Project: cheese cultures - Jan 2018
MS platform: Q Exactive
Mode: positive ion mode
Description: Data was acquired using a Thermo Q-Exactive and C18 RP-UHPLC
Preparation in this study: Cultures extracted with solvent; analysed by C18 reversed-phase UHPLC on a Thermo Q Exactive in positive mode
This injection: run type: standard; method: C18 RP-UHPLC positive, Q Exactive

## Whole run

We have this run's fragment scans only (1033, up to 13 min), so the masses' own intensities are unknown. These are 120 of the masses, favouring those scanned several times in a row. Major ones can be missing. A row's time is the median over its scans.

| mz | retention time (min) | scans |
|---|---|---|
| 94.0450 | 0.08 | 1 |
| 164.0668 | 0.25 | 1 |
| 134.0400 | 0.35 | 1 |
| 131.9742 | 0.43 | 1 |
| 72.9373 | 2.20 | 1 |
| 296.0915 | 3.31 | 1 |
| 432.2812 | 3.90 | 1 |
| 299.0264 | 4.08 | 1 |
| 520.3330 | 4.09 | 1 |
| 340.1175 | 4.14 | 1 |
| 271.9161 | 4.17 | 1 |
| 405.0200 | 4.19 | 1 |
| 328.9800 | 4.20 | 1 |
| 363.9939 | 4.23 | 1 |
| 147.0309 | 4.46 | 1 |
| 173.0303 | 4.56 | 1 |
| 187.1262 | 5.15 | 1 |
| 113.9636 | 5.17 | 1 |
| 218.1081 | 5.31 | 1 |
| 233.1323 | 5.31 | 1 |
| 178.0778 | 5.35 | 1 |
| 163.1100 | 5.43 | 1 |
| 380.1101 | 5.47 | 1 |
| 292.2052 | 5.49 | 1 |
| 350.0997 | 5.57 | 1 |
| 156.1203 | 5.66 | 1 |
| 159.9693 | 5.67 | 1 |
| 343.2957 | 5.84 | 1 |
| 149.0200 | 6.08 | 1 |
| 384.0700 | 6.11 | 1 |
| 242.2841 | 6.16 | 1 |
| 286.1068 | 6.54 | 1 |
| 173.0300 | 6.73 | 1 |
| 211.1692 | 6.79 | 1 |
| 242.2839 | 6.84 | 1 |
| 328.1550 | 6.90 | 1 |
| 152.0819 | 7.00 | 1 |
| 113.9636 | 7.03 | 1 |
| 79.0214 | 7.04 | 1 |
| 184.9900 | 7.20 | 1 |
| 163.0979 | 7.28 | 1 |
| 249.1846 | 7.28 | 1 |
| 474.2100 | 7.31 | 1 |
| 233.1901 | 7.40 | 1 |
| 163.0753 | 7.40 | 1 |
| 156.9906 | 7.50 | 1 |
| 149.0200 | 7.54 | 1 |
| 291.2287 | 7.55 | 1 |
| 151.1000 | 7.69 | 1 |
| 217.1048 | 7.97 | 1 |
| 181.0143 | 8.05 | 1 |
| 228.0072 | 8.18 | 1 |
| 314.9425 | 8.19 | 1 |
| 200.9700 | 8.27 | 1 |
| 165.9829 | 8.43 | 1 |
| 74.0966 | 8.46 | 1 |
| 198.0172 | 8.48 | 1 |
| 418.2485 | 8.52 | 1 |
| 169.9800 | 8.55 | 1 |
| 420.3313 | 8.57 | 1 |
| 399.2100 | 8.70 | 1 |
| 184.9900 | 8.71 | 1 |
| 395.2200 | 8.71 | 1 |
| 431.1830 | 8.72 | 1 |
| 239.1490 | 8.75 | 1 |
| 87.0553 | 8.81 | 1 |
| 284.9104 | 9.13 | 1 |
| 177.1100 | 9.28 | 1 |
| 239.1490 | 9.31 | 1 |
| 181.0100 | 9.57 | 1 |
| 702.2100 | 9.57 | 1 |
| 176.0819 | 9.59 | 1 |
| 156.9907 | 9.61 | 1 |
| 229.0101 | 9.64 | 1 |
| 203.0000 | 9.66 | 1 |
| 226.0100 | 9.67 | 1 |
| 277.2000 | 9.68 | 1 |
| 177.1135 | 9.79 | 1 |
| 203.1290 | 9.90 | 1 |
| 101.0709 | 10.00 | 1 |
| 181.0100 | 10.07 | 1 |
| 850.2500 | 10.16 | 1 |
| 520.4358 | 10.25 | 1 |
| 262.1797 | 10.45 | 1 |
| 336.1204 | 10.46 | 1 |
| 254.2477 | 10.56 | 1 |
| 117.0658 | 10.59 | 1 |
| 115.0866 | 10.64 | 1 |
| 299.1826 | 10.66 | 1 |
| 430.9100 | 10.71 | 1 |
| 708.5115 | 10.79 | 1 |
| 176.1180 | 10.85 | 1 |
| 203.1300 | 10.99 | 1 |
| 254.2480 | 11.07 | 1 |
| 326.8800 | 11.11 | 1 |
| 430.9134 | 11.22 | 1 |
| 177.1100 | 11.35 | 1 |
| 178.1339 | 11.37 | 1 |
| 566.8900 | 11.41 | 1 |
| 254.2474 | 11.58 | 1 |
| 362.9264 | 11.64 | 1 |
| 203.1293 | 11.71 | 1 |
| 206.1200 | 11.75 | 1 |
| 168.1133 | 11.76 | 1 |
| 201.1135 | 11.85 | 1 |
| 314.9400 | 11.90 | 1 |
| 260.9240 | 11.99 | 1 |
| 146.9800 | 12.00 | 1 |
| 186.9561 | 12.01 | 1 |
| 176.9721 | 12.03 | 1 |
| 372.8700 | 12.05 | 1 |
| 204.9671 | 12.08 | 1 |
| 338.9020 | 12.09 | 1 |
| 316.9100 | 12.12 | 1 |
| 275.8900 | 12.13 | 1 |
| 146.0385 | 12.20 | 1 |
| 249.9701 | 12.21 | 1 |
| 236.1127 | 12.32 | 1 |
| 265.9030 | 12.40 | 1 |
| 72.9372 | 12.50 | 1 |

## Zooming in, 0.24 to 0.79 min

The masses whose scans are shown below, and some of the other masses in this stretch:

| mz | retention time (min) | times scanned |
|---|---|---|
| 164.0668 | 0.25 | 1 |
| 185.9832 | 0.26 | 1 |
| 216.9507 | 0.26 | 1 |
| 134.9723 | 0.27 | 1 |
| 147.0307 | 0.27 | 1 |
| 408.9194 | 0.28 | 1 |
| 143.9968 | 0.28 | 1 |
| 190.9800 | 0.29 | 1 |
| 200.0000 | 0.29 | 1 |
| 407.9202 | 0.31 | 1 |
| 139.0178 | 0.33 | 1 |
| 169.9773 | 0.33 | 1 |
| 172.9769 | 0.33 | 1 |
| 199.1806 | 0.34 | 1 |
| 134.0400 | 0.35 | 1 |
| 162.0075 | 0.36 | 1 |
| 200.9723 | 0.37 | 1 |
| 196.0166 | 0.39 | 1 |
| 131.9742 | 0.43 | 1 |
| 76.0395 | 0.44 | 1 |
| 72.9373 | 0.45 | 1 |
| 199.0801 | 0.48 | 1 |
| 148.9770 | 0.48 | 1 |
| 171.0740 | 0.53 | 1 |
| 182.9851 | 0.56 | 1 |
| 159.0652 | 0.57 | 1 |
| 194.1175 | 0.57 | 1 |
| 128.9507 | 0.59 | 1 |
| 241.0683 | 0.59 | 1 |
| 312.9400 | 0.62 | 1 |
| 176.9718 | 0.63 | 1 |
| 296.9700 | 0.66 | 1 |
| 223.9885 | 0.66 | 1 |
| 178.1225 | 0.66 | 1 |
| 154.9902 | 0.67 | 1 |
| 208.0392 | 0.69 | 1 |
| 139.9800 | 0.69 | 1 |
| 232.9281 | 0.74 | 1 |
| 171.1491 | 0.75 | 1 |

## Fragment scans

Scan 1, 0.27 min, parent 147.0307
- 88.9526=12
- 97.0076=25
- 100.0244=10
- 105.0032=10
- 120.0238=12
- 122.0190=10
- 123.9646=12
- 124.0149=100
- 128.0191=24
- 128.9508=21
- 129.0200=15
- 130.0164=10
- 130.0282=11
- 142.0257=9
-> Reads as inorganic or metal-containing ion. This scan alone may not settle the call. Estimated probability 0.78.

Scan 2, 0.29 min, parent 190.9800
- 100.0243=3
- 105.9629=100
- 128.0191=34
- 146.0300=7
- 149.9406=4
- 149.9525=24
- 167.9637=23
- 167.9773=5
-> Reads as inorganic or metal-containing ion. Estimated probability 0.80.

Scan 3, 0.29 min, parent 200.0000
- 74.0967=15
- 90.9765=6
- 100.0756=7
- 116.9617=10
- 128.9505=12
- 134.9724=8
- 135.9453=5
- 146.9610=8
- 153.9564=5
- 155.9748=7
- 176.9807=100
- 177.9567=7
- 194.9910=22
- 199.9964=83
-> Reads as inorganic or metal-containing ion. Estimated probability 0.80.

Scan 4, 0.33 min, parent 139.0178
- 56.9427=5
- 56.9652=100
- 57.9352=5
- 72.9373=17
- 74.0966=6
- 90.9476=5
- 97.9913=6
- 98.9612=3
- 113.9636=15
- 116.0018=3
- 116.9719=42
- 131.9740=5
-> Reads as inorganic or metal-containing ion. Estimated probability 0.80.

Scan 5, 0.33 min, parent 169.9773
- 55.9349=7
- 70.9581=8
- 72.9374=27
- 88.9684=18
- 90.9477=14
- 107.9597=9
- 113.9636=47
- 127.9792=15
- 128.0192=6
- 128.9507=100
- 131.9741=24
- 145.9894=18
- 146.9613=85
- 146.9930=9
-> Reads as inorganic or metal-containing ion. Estimated probability 0.80.

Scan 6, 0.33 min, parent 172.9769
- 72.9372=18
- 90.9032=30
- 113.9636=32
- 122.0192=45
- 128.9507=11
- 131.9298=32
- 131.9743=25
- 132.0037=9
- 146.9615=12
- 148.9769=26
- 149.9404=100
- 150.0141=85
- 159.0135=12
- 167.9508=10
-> Reads as inorganic or metal-containing ion. Estimated probability 0.80.

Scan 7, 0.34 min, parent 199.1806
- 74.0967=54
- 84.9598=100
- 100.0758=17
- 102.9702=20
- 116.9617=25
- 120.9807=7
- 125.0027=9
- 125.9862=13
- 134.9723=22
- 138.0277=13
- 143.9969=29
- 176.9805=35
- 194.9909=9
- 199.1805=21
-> Ion formula C11H23N2O+; adduct and structure open. This scan alone may not settle the call. Some main peaks are unassigned, so the spectrum may be mixed.

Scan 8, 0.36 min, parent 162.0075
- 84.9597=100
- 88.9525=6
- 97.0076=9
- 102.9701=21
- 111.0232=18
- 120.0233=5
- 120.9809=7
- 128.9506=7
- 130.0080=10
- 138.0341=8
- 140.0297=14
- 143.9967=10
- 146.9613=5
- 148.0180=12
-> Reads as inorganic or metal-containing ion. Estimated probability 0.80.

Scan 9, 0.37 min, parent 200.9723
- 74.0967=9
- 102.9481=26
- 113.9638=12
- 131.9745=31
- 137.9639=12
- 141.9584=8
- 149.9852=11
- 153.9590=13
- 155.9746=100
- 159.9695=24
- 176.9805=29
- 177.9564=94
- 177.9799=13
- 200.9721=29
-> Reads as inorganic or metal-containing ion. Estimated probability 0.80.

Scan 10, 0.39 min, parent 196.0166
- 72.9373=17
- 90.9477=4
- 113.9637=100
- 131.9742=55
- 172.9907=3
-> Reads as inorganic or metal-containing ion. Estimated probability 0.80.

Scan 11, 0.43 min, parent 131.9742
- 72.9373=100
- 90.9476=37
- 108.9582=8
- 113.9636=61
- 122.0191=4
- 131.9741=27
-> Reads as inorganic or metal-containing ion. Estimated probability 0.80.

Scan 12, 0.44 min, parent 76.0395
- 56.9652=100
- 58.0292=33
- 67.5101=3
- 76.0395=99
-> Precursor loses H2O to 58.0292. Ion formula C2H6NO2+; adduct and structure open.

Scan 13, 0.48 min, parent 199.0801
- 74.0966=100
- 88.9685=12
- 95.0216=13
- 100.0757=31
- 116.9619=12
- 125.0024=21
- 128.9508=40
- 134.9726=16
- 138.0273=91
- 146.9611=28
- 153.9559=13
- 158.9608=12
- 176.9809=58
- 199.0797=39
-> No annotation.

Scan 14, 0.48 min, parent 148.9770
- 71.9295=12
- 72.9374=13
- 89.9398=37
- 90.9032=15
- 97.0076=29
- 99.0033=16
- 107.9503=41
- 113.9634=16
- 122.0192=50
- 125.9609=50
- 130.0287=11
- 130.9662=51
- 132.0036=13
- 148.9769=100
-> Reads as inorganic or metal-containing ion. Estimated probability 0.80.

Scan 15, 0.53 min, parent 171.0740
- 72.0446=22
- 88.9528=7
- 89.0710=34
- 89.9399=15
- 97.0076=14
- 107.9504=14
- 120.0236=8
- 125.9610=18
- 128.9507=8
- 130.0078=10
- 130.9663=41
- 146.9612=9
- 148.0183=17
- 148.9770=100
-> Ion formula C5H12N2NaO3+; adduct and structure open. Another ion of the same compound would help confirm this. Some main peaks are unassigned, so the spectrum may be mixed.

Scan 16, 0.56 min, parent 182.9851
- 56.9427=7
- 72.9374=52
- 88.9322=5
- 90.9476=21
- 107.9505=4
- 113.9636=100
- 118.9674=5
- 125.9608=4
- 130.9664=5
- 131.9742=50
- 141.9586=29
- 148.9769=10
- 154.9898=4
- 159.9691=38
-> Reads as inorganic or metal-containing ion. Estimated probability 0.80.

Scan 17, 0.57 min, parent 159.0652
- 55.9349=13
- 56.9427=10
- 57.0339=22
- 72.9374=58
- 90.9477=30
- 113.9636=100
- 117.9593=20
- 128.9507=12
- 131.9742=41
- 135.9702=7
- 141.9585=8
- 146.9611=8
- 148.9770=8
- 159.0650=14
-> Best ion formula, uncertain: C7H11O4+. This spectrum alone may not be enough to confirm it. Some main peaks are unassigned, so the spectrum may be mixed.

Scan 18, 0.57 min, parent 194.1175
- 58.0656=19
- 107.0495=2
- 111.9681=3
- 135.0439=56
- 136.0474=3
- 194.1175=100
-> Precursor loses C3H9N to 135.0439. C11H16NO2+; most likely C11H16NO2 as [M]+. No structure assigned. Estimated probability 0.88.
Ranked candidates for C11H16NO2 [M]+: (4-carboxyphenyl)methyl-trimethylazanium, C[N+](C)(C)Cc1ccc(C(=O)O)cc1: 57%; (3-carboxyphenyl)methyl-trimethylazanium, C[N+](C)(C)Cc1cccc(C(=O)O)c1: 6%; not listed: 37%

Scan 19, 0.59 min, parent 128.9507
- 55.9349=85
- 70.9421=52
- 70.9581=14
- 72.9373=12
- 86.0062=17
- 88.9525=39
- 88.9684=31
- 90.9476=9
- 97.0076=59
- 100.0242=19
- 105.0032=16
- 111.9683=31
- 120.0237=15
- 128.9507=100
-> Reads as inorganic or metal-containing ion. Estimated probability 0.80.

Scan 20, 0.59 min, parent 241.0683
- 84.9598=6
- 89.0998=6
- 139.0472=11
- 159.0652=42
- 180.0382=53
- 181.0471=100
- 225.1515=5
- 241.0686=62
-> Precursor loses C2H4O2 to 181.0471. [M+Na]+ of C9H14O6; best candidate, uncertain: triacetin, CC(=O)OCC(COC(C)=O)OC(C)=O. Estimated probability 0.65.
Ranked candidates for C9H14O6 [M+Na]+: triacetin, CC(=O)OCC(COC(C)=O)OC(C)=O: 65%; dimethyl 3-acetyloxypentanedioate, COC(=O)CC(CC(=O)OC)OC(C)=O: 5%; not listed: 30%

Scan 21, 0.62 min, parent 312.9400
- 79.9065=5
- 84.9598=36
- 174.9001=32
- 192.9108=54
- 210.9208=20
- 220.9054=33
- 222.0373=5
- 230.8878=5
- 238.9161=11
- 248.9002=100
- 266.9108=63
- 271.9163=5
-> Reads as inorganic or metal-containing ion. Estimated probability 0.80.

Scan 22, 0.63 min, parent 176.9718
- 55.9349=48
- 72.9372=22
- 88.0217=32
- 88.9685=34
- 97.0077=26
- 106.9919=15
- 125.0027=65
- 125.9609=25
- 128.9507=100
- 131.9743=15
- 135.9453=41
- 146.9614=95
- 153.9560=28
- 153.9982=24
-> Reads as inorganic or metal-containing ion. Estimated probability 0.80.

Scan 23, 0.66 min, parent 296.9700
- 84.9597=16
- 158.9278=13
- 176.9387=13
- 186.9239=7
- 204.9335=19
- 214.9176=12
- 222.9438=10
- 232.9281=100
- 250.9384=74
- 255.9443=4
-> Reads as inorganic or metal-containing ion. Estimated probability 0.80.

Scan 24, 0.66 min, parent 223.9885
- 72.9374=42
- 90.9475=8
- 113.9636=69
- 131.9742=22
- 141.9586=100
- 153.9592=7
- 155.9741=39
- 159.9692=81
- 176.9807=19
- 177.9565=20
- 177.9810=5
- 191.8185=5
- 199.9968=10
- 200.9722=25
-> Reads as inorganic or metal-containing ion. Estimated probability 0.80.

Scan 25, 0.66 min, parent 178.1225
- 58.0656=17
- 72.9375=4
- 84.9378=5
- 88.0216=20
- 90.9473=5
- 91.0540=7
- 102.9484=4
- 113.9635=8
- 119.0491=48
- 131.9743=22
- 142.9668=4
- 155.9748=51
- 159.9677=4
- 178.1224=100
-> Precursor loses C3H9N to 119.0491. Ion formula C11H16NO+; adduct and structure open.

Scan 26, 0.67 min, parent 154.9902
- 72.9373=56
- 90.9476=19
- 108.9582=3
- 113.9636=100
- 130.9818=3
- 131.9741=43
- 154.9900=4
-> Reads as inorganic or metal-containing ion. Estimated probability 0.80.

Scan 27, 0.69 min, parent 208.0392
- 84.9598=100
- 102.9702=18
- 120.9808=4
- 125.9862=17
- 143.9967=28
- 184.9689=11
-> Probably not a sample metabolite as such: calcium adduct ion, CaC7H10N3O2+. Estimated probability 0.80.

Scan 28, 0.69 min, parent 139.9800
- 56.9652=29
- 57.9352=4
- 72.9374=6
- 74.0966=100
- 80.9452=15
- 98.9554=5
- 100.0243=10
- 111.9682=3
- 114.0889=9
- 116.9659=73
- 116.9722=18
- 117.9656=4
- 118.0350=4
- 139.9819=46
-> Reads as inorganic or metal-containing ion. Estimated probability 0.80.

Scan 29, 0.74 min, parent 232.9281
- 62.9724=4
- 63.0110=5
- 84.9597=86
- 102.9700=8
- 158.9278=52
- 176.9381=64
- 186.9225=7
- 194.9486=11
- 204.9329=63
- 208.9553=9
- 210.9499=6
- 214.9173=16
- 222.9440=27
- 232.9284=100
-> Reads as inorganic or metal-containing ion. Estimated probability 0.80.

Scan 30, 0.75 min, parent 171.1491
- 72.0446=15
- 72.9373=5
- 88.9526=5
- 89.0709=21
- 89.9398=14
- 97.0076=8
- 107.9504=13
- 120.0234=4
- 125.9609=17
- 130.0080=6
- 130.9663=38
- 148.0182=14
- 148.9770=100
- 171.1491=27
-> Best ion formula, uncertain: C9H19N2O+. Some main peaks are unassigned, so the spectrum may be mixed.

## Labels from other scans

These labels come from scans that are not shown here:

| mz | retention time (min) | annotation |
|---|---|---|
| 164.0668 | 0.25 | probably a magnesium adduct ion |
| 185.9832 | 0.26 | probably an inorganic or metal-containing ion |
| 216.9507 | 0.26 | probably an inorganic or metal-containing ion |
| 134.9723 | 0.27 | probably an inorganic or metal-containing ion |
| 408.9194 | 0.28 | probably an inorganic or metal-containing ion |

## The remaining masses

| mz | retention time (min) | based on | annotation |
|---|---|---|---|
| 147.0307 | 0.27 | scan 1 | probably an inorganic or metal-containing ion |
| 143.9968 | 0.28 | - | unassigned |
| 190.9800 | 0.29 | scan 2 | probably an inorganic or metal-containing ion |
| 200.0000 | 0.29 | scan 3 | probably an inorganic or metal-containing ion |
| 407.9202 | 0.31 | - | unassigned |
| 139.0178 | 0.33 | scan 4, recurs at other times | probably an inorganic or metal-containing ion (perhaps background, or a peak's tail) |
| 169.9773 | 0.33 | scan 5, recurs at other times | probably an inorganic or metal-containing ion (perhaps background, or a peak's tail) |
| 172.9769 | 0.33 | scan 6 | probably an inorganic or metal-containing ion |
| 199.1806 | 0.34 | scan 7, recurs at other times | probably C11H23N2O+ (the spectrum may be mixed) (perhaps background, or a peak's tail) |
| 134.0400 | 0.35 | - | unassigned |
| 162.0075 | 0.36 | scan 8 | probably an inorganic or metal-containing ion |
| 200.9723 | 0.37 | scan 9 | probably an inorganic or metal-containing ion |
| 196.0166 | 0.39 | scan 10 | probably an inorganic or metal-containing ion |
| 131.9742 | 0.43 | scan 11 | probably an inorganic or metal-containing ion |
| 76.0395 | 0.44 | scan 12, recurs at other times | probably C2H6NO2+ (perhaps background, or a peak's tail) |
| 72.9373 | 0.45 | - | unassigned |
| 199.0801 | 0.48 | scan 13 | unassigned |
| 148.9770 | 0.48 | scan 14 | probably an inorganic or metal-containing ion |
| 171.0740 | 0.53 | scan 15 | probably C5H12N2NaO3+ (the spectrum may be mixed) |
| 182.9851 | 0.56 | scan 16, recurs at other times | probably an inorganic or metal-containing ion (perhaps background, or a peak's tail) |
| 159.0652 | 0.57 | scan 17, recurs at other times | tentatively C7H11O4+ (the spectrum may be mixed) (perhaps background, or a peak's tail) |
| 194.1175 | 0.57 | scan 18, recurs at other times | probably C11H16NO2 [M]+ (perhaps background, or a peak's tail) |
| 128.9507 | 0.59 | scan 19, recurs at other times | probably an inorganic or metal-containing ion (perhaps background, or a peak's tail) |
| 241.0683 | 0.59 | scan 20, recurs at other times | tentatively triacetin, C9H14O6 [M+Na]+ (perhaps background, or a peak's tail) |
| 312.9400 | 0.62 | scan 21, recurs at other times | probably an inorganic or metal-containing ion (perhaps background, or a peak's tail) |
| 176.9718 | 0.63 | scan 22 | probably an inorganic or metal-containing ion |
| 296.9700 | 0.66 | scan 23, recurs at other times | probably an inorganic or metal-containing ion (perhaps background, or a peak's tail) |
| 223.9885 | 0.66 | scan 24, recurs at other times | probably an inorganic or metal-containing ion (perhaps background, or a peak's tail) |
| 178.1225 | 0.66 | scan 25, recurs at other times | probably C11H16NO+ (perhaps background, or a peak's tail) |
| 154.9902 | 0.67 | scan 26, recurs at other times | probably an inorganic or metal-containing ion (perhaps background, or a peak's tail) |
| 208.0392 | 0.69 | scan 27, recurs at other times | probably a calcium adduct ion (perhaps background, or a peak's tail) |
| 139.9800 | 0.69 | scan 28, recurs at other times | probably an inorganic or metal-containing ion (perhaps background, or a peak's tail) |
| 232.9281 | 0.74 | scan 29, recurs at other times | probably an inorganic or metal-containing ion (perhaps background, or a peak's tail) |
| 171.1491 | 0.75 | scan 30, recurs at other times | tentatively C9H19N2O+ (the spectrum may be mixed) (perhaps background, or a peak's tail) |